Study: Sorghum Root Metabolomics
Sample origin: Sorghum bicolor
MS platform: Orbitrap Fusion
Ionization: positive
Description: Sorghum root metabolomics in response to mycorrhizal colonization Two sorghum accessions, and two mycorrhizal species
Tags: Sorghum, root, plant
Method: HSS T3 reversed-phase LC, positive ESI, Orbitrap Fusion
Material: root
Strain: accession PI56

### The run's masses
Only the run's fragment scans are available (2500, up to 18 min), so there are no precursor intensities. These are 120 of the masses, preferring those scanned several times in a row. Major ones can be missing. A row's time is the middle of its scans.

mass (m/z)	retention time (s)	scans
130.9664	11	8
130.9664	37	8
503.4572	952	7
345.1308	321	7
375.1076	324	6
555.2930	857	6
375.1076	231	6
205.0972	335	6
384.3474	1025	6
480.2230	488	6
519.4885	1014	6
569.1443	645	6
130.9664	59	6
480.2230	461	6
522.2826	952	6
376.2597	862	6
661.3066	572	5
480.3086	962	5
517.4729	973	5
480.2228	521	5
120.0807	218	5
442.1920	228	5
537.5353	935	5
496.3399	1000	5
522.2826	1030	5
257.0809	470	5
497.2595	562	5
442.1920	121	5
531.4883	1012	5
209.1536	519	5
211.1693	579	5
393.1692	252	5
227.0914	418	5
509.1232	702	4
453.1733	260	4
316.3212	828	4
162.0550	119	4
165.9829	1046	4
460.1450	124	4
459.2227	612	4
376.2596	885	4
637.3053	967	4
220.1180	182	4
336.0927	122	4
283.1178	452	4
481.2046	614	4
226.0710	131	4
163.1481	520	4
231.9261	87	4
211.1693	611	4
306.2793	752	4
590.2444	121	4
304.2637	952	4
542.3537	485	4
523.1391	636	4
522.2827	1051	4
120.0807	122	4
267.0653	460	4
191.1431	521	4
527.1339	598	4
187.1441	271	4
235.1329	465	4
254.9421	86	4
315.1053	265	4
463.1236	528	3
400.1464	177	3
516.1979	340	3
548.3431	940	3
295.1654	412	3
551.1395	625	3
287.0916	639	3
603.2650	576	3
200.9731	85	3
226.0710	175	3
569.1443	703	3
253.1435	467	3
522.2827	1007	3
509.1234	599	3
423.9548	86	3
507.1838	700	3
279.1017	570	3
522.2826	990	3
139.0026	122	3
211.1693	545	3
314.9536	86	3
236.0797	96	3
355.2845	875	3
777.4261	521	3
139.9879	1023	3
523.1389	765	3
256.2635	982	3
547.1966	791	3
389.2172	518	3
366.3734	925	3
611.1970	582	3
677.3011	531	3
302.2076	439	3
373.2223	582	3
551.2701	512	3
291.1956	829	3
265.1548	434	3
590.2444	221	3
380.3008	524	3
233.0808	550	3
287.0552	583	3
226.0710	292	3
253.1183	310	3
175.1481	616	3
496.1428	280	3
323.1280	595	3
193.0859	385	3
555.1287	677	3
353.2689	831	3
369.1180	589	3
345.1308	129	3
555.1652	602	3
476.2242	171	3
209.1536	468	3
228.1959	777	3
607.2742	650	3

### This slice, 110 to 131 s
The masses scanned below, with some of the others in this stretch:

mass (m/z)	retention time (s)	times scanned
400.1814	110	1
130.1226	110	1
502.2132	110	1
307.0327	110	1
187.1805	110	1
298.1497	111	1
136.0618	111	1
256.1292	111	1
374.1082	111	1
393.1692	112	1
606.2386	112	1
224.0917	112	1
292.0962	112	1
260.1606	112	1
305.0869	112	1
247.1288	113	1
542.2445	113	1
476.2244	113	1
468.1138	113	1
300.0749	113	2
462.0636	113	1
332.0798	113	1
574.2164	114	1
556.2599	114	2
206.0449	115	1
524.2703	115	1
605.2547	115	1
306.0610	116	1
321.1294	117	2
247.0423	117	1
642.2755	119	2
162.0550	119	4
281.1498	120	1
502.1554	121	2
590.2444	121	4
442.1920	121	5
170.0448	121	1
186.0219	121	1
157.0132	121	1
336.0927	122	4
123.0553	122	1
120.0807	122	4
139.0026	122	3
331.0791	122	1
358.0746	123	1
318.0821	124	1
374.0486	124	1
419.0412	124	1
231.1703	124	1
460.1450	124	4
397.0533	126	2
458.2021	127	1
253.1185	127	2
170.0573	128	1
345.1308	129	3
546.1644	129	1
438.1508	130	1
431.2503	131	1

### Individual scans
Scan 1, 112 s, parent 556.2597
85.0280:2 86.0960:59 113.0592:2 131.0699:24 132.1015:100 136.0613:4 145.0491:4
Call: Best ion formula, uncertain: C23H42NO14+.
Fragment ions:
- 86.0960: C5H12N+
- 131.0699: C6H11O3+
- 132.1015: C6H14NO2+

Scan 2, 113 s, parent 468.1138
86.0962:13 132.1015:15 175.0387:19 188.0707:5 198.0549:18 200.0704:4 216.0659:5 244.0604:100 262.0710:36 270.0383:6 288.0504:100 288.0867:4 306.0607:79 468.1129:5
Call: Best ion formula, uncertain: C20H22NO12+.
Fragment ions:
- 86.0962: C5H12N+
- 132.1015: C6H14NO2+
- 175.0387: C10H7O3+
- 188.0707: C11H10NO2+
- 198.0549: C12H8NO2+
- 200.0704: C12H10NO2+
- 244.0604: C13H10NO4+
- 262.0710: C13H12NO5+
- 270.0383: C14H8NO5+
- 288.0504: C14H10NO6+
- 288.0867: C15H14NO5+
- 306.0607: C14H12NO7+
- 468.1129: precursor

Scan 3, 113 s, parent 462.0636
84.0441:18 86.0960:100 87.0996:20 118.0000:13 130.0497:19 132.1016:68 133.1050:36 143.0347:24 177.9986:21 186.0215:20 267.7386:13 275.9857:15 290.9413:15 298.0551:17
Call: Fragments with one fitting formula: 132.1016 C6H14NO2+, 130.0497 C5H8NO3+, 86.0960 C5H12N+, 84.0441 C4H6NO+.

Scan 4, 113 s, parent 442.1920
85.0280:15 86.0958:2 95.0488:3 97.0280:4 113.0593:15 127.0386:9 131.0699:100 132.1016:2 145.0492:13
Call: Ion C17H32NO12+, likely [M+NH4]+ of C17H28O12; structure open.
Fragment ions:
- 85.0280: C4H5O2+
- 97.0280: C5H5O2+
- 113.0593: C6H9O2+
- 127.0386: C6H7O3+
- 131.0699: C6H11O3+
- 145.0492: C6H9O4+

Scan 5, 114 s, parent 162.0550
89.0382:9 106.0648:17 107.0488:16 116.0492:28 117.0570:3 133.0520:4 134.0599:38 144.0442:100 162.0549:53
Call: Composition C9H8NO2+; not identified further. Class: Quinolines and derivatives.
Fragment ions:
- 89.0382: C7H5+ loss of C2H3NO2
- 106.0648: C7H8N+ loss of C2O2
- 107.0488: C7H7O+ loss of C2HNO
- 116.0492: C8H6N+ loss of CH2O2
- 134.0599: C8H8NO+ loss of CO
- 144.0442: C9H6NO+ loss of H2O
- 162.0549: precursor

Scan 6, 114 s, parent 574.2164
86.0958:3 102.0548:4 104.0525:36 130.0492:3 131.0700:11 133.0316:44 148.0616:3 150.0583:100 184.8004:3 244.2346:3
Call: Fragments with one fitting formula: 131.0700 C6H11O3+. Tentative formulas, best first: C22H40NO14S+ 0.12.

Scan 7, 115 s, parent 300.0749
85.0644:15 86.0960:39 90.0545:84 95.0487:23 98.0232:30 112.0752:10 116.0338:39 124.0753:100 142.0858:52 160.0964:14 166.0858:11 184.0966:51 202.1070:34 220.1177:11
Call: Ion C9H18NO8S+, likely [M+H]+ of C9H17NO8S; structure open. Class: Carboxylic acids and derivatives.
Structure candidates for C9H17NO8S [M+H]+, most likely first:
- CC(C)(COS(=O)(=O)O)C(O)C(=O)NCCC(=O)O (in silico): 0.14
- CC(C)(CO)C(OS(=O)(=O)O)C(=O)NCCC(=O)O (in silico): 0.04
- CC(C)(CO)C(O)C(=O)NCCC(=O)OS(=O)(=O)O: 0.03
- not listed: 0.79
Fragment ions:
- 85.0644: C5H9O+
- 86.0960: C5H12N+
- 90.0545: C3H8NO2+
- 95.0487: C6H7O+
- 98.0232: C4H4NO2+
- 112.0752: C6H10NO+
- 116.0338: C4H6NO3+
- 124.0753: C7H10NO+
- 142.0858: C7H12NO2+
- 160.0964: C7H14NO3+
- 202.1070: C9H16NO4+ loss of H2O4S
- 220.1177: C9H18NO5+ loss of SO3

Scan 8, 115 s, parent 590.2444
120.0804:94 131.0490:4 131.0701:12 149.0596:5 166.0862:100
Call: Composition C26H40NO14+; not identified further. Class: Carboxylic acids and derivatives.
Fragment ions:
- 120.0804: C8H10N+
- 131.0490: C9H7O+
- 131.0701: C6H11O3+
- 149.0596: C9H9O2+
- 166.0862: C9H12NO2+

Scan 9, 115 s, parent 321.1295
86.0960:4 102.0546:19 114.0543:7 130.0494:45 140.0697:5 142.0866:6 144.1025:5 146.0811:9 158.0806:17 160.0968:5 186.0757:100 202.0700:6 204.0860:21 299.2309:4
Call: Ion C12H21N2O8+, likely [M+H]+ of C12H20N2O8; structure open. Class: Carboxylic acids and derivatives.
Structure candidates for C12H20N2O8 [M+H]+, most likely first:
- 3-epi-3-hydroxy-2'-deoxymugineic acid, O=C(O)C(O)CCNC(CCN1CC(O)C1C(=O)O)C(=O)O: 0.15
- not listed: 0.85
Fragment ions:
- 86.0960: C5H12N+
- 102.0546: C4H8NO2+
- 114.0543: C5H8NO2+
- 130.0494: C5H8NO3+
- 140.0697: C7H10NO2+
- 142.0866: C7H12NO2+
- 144.1025: C7H14NO2+
- 146.0811: C6H12NO3+
- 158.0806: C7H12NO3+
- 160.0968: C7H14NO3+
- 186.0757: C8H12NO4+
- 202.0700: C8H12NO5+
- 204.0860: C8H14NO5+

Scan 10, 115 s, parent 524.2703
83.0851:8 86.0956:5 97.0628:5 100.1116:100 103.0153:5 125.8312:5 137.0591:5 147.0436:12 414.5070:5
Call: Fragments with one fitting formula: 100.1116 C6H14N+, 83.0851 C6H11+.

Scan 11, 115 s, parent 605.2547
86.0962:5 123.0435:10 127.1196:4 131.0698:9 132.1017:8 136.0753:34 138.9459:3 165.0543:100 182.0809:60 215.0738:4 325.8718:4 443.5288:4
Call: Fragments with one fitting formula: 136.0753 C8H10NO+, 132.1017 C6H14NO2+, 131.0698 C6H11O3+, 123.0435 C7H7O2+. Tentative formulas, best first: C26H41N2O14+ 0.13.

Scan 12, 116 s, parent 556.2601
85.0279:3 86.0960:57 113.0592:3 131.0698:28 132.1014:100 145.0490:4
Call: Best ion formula, uncertain: C23H42NO14+.
Fragment ions:
- 86.0960: C5H12N+
- 131.0698: C6H11O3+
- 132.1014: C6H14NO2+
- 145.0490: C6H9O4+

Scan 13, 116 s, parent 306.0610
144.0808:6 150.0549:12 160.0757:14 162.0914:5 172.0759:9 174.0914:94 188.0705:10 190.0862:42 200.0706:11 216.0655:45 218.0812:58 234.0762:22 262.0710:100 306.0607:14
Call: Mass differences fit CO2 to 262.0710. Fragments with one fitting formula: 144.0808 C10H10N+.

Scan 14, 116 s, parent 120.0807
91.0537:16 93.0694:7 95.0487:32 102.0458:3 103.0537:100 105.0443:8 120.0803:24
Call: Composition C8H10N+; not identified further.
Fragment ions:
- 91.0537: C7H7+ loss of CH3N
- 93.0694: C7H9+ loss of HCN
- 103.0537: C8H7+ loss of NH3
- 120.0803: precursor

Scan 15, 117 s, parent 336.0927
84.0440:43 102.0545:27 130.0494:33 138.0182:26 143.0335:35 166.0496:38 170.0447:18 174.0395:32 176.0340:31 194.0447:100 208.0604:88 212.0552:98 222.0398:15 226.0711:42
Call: Composition C12H18NO10+; not identified further. Class: Carboxylic acids and derivatives.
Fragment ions:
- 84.0440: C4H6NO+
- 102.0545: C4H8NO2+
- 130.0494: C5H8NO3+
- 138.0182: C6H4NO3+
- 143.0335: C6H7O4+
- 166.0496: C8H8NO3+
- 170.0447: C7H8NO4+
- 174.0395: C6H8NO5+
- 176.0340: C9H6NO3+
- 194.0447: C9H8NO4+
- 208.0604: C10H10NO4+
- 212.0552: C9H10NO5+
- 222.0398: C10H8NO5+
- 226.0711: C10H12NO5+

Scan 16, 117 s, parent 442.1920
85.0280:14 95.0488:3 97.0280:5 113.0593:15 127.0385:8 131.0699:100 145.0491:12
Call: Ion C17H32NO12+, likely [M+NH4]+ of C17H28O12; structure open.
Fragment ions:
- 85.0280: C4H5O2+
- 97.0280: C5H5O2+
- 113.0593: C6H9O2+
- 127.0385: C6H7O3+
- 131.0699: C6H11O3+
- 145.0491: C6H9O4+

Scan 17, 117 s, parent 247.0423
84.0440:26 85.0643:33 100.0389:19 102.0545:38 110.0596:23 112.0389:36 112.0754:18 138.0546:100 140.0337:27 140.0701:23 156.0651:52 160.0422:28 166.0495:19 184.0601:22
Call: Fragments with one fitting formula: 140.0337 C6H6NO3+, 112.0389 C5H6NO2+, 100.0389 C4H6NO2+, 84.0440 C4H6NO+.

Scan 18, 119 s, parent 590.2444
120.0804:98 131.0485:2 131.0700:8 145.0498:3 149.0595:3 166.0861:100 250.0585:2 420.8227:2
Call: Composition C26H40NO14+; not identified further. Class: Carboxylic acids and derivatives.
Fragment ions:
- 120.0804: C8H10N+
- 131.0700: C6H11O3+
- 166.0861: C9H12NO2+

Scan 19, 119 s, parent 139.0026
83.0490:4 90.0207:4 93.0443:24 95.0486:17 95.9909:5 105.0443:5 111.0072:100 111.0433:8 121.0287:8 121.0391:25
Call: Composition C6H3O4+; not identified further.
Fragment ions:
- 111.0072: C5H3O3+ loss of CO

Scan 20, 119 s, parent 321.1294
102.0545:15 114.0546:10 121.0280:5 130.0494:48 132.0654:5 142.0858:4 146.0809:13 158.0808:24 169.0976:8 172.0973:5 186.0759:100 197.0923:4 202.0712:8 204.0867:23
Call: Ion C12H21N2O8+, likely [M+H]+ of C12H20N2O8; structure open. Class: Carboxylic acids and derivatives.
Structure candidates for C12H20N2O8 [M+H]+, most likely first:
- 3-epi-3-hydroxy-2'-deoxymugineic acid, O=C(O)C(O)CCNC(CCN1CC(O)C1C(=O)O)C(=O)O: 0.15
- not listed: 0.85
Fragment ions:
- 102.0545: C4H8NO2+
- 114.0546: C5H8NO2+
- 121.0280: C7H5O2+
- 130.0494: C5H8NO3+
- 132.0654: C5H10NO3+
- 142.0858: C7H12NO2+
- 146.0809: C6H12NO3+
- 158.0808: C7H12NO3+
- 169.0976: C8H13N2O2+
- 172.0973: C8H14NO3+
- 186.0759: C8H12NO4+
- 197.0923: C9H13N2O3+
- 202.0712: C8H12NO5+
- 204.0867: C8H14NO5+

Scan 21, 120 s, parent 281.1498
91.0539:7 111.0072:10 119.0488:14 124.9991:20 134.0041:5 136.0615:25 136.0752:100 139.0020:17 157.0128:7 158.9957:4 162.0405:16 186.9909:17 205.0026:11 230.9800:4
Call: Best ion formula, uncertain: C14H21N2O4+.
Fragment ions:
- 91.0539: C7H7+
- 111.0072: C5H3O3+
- 119.0488: C8H7O+
- 136.0752: C8H10NO+

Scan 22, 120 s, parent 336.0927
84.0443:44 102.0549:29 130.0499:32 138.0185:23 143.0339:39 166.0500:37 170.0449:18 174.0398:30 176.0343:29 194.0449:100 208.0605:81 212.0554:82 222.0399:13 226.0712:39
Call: Ion C12H18NO10+, likely [M+H]+ of C12H17NO10; structure open. Class: Carboxylic acids and derivatives.
Structure candidates for C12H17NO10 [M+H]+, most likely first:
- COC(=O)CC(O)(CC(=O)O)C(=O)NC(CCC(=O)O)C(=O)O (in silico): 0.08
- COC(=O)C(O)(CC(=O)O)CC(=O)NC(CCC(=O)O)C(=O)O (in silico): 0.07
- not listed: 0.85
Fragment ions:
- 84.0443: C4H6NO+
- 102.0549: C4H8NO2+
- 130.0499: C5H8NO3+
- 138.0185: C6H4NO3+
- 143.0339: C6H7O4+
- 166.0500: C8H8NO3+
- 170.0449: C7H8NO4+
- 174.0398: C6H8NO5+
- 176.0343: C9H6NO3+
- 194.0449: C9H8NO4+
- 208.0605: C10H10NO4+
- 212.0554: C9H10NO5+
- 222.0399: C10H8NO5+
- 226.0712: C10H12NO5+

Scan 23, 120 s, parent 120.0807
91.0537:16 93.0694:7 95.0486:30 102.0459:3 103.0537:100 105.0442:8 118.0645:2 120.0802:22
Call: Composition C8H10N+; not identified further.
Fragment ions:
- 91.0537: C7H7+ loss of CH3N
- 93.0694: C7H9+ loss of HCN
- 103.0537: C8H7+ loss of NH3
- 120.0802: precursor

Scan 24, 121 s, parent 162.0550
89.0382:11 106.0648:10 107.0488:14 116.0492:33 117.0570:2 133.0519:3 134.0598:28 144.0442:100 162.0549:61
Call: Ion C9H8NO2+, likely [M+H]+ of C9H7NO2; structure open.
Structure candidates for C9H7NO2 [M+H]+, most likely first:
- 2,4-Quinolinediol, Oc1cc(O)c2ccccc2n1: 0.13
- 2,8-Quinolinediol, O=c1ccc2cccc(O)c2[nH]1: 0.06
- quinoline-2,6-diol, Oc1ccc2nc(O)ccc2c1: 0.04
- 7-hydroxy-1H-quinolin-2-one, O=c1ccc2ccc(O)cc2[nH]1: 0.04
- not listed: 0.73
Fragment ions:
- 89.0382: C7H5+ loss of C2H3NO2
- 106.0648: C7H8N+ loss of C2O2
- 107.0488: C7H7O+ loss of C2HNO
- 116.0492: C8H6N+ loss of CH2O2
- 134.0598: C8H8NO+ loss of CO
- 144.0442: C9H6NO+ loss of H2O
- 162.0549: precursor

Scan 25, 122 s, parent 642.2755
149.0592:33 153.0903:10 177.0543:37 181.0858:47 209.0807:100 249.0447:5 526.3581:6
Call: Ion C30H44NO14+, likely [M+NH4]+ of C30H40O14; structure open.
Fragment ions:
- 149.0592: C9H9O2+
- 153.0903: C9H13O2+
- 177.0543: C10H9O3+
- 181.0858: C10H13O3+
- 209.0807: C11H13O4+

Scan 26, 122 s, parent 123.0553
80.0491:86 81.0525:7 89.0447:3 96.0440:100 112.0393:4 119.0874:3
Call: Likely Nicotinamide, NC(=O)c1cccnc1 (C6H6N2O, [M+H]+). Class: Pyridines and derivatives.
Structure candidates for C6H6N2O [M+H]+, most likely first:
- Nicotinamide, NC(=O)c1cccnc1: 0.87
- Isonicotinamide, NC(=O)c1ccncc1: 0.06
- not listed: 0.07
Fragment ions:
- 80.0491: C5H6N+ loss of HNCO
- 96.0440: C5H6NO+ loss of HCN

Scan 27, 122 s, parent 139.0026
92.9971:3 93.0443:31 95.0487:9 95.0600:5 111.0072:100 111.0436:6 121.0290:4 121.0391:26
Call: Composition C6H3O4+; not identified further.
Fragment ions:
- 111.0072: C5H3O3+ loss of CO

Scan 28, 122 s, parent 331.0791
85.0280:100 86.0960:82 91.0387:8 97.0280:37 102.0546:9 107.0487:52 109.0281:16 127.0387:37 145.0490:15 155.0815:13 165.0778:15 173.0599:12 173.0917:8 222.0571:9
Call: Fragments with one fitting formula: 173.0917 C7H13N2O3+, 155.0815 C7H11N2O2+, 145.0490 C6H9O4+, 127.0387 C6H7O3+, 109.0281 C6H5O2+, 107.0487 C7H7O+, 102.0546 C4H8NO2+, 97.0280 C5H5O2+, 91.0387 C3H7O3+, 86.0960 C5H12N+, 85.0280 C4H5O2+.

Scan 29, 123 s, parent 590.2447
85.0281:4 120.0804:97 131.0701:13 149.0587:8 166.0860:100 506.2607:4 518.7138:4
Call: Ion C26H40NO14+, likely [M+H]+ of C26H39NO14; structure open. Class: Carboxylic acids and derivatives.
Fragment ions:
- 85.0281: C4H5O2+
- 120.0804: C8H10N+
- 131.0701: C6H11O3+
- 149.0587: C9H9O2+
- 166.0860: C9H12NO2+

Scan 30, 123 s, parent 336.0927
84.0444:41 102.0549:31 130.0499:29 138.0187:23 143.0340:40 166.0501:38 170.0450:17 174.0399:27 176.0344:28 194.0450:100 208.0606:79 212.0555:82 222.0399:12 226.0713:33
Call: Ion C12H18NO10+, likely [M+H]+ of C12H17NO10; structure open.
Structure candidates for C12H17NO10 [M+H]+, most likely first:
- COC(=O)CC(O)(CC(=O)O)C(=O)NC(CCC(=O)O)C(=O)O (in silico): 0.08
- COC(=O)C(O)(CC(=O)O)CC(=O)NC(CCC(=O)O)C(=O)O (in silico): 0.07
- not listed: 0.85
Fragment ions:
- 84.0444: C4H6NO+
- 102.0549: C4H8NO2+
- 130.0499: C5H8NO3+
- 138.0187: C6H4NO3+
- 143.0340: C6H7O4+
- 166.0501: C8H8NO3+
- 170.0450: C7H8NO4+
- 174.0399: C6H8NO5+
- 176.0344: C9H6NO3+
- 194.0450: C9H8NO4+
- 208.0606: C10H10NO4+
- 212.0555: C9H10NO5+
- 222.0399: C10H8NO5+
- 226.0713: C10H12NO5+

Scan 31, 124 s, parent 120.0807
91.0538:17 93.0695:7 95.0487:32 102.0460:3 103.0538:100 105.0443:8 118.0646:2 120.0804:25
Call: Composition C8H10N+; not identified further. May be an in-source fragment.
Fragment ions:
- 91.0538: C7H7+ loss of CH3N
- 93.0695: C7H9+ loss of HCN
- 103.0538: C8H7+ loss of NH3
- 120.0804: precursor

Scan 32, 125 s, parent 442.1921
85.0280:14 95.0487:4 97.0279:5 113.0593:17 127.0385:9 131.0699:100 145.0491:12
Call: Ion C17H32NO12+, likely [M+NH4]+ of C17H28O12; structure open.
Fragment ions:
- 85.0280: C4H5O2+
- 97.0279: C5H5O2+
- 113.0593: C6H9O2+
- 127.0385: C6H7O3+
- 131.0699: C6H11O3+
- 145.0491: C6H9O4+

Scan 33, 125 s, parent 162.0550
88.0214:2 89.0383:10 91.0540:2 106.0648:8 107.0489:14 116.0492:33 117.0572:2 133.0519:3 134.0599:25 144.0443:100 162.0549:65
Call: Ion C9H8NO2+, likely [M+H]+ of C9H7NO2; structure open.
Structure candidates for C9H7NO2 [M+H]+, most likely first:
- 2,4-Quinolinediol, Oc1cc(O)c2ccccc2n1: 0.13
- 2,8-Quinolinediol, O=c1ccc2cccc(O)c2[nH]1: 0.06
- quinoline-2,6-diol, Oc1ccc2nc(O)ccc2c1: 0.04
- 7-hydroxy-1H-quinolin-2-one, O=c1ccc2ccc(O)cc2[nH]1: 0.04
- not listed: 0.73
Fragment ions:
- 89.0383: C7H5+ loss of C2H3NO2
- 106.0648: C7H8N+ loss of C2O2
- 107.0489: C7H7O+ loss of C2HNO
- 116.0492: C8H6N+ loss of CH2O2
- 134.0599: C8H8NO+ loss of CO
- 144.0443: C9H6NO+ loss of H2O
- 162.0549: precursor

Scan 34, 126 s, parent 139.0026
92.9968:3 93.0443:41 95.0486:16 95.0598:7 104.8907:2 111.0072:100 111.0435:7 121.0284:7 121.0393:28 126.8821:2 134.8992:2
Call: Composition C6H3O4+; not identified further.
Fragment ions:
- 111.0072: C5H3O3+ loss of CO

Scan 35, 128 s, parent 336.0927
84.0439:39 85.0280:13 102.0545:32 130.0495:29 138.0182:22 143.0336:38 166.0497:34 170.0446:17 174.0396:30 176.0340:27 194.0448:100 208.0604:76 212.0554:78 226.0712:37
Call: Ion C12H18NO10+, likely [M+H]+ of C12H17NO10; structure open. Class: Carboxylic acids and derivatives.
Structure candidates for C12H17NO10 [M+H]+, most likely first:
- COC(=O)CC(O)(CC(=O)O)C(=O)NC(CCC(=O)O)C(=O)O (in silico): 0.08
- COC(=O)C(O)(CC(=O)O)CC(=O)NC(CCC(=O)O)C(=O)O (in silico): 0.07
- not listed: 0.85
Fragment ions:
- 84.0439: C4H6NO+
- 85.0280: C4H5O2+
- 102.0545: C4H8NO2+
- 130.0495: C5H8NO3+
- 138.0182: C6H4NO3+
- 143.0336: C6H7O4+
- 166.0497: C8H8NO3+
- 170.0446: C7H8NO4+
- 174.0396: C6H8NO5+
- 176.0340: C9H6NO3+
- 194.0448: C9H8NO4+
- 208.0604: C10H10NO4+
- 212.0554: C9H10NO5+
- 226.0712: C10H12NO5+

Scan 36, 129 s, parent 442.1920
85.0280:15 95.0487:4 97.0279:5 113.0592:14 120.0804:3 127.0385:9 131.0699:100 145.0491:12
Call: Composition C17H32NO12+; not identified further.
Fragment ions:
- 85.0280: C4H5O2+
- 95.0487: C6H7O+
- 97.0279: C5H5O2+
- 113.0592: C6H9O2+
- 127.0385: C6H7O3+
- 131.0699: C6H11O3+
- 145.0491: C6H9O4+

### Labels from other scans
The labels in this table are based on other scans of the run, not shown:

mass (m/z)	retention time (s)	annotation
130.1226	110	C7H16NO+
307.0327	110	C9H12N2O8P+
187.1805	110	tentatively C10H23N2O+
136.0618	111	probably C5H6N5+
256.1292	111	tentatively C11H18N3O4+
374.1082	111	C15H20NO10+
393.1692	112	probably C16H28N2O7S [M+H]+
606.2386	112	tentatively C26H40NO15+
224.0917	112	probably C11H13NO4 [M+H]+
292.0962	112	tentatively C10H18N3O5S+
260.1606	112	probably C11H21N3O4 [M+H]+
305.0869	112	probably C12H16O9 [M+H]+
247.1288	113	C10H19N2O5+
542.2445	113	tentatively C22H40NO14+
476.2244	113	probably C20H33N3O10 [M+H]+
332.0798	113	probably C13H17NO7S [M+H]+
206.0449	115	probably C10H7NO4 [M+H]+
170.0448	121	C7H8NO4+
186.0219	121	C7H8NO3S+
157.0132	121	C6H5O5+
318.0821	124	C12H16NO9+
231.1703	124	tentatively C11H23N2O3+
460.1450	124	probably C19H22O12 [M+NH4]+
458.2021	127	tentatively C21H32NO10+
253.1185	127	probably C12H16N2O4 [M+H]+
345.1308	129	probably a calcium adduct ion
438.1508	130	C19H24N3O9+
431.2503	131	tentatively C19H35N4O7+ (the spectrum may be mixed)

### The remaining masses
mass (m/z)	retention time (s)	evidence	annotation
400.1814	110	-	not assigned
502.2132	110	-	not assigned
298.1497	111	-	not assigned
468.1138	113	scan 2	tentatively C20H22NO12+
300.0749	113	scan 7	probably C9H17NO8S [M+H]+
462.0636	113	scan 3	not assigned
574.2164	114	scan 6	not assigned
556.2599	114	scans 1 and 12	tentatively C23H42NO14+
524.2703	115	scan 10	not assigned
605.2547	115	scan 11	not assigned
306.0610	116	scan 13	not assigned
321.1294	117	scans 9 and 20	probably C12H20N2O8 [M+H]+
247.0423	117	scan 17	not assigned
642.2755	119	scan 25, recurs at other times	probably C30H40O14 [M+NH4]+ (perhaps background, or a peak's tail)
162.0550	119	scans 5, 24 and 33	probably C9H7NO2 [M+H]+
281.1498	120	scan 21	tentatively C14H21N2O4+
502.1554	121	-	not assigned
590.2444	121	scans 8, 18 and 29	probably C26H39NO14 [M+H]+
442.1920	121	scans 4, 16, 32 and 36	probably C17H28O12 [M+NH4]+
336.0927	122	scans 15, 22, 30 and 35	probably C12H17NO10 [M+H]+
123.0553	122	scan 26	likely Nicotinamide, C6H6N2O [M+H]+
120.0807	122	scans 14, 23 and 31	C8H10N+
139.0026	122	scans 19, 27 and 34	C6H3O4+
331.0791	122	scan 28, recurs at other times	not assigned (perhaps background, or a peak's tail)
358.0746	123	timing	probably [M+Na]+ of the molecule that gives 336.0927 (C12H17NO10)
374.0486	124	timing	probably [M+K]+ of the molecule that gives 336.0927 (C12H17NO10)
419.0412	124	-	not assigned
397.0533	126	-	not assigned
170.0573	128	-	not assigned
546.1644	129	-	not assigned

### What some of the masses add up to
- At 122 s, 3 masses probably come from one molecule, C12H17NO10: 336.0927 [M+H]+, 358.0746 [M+Na]+ and 374.0486 [M+K]+.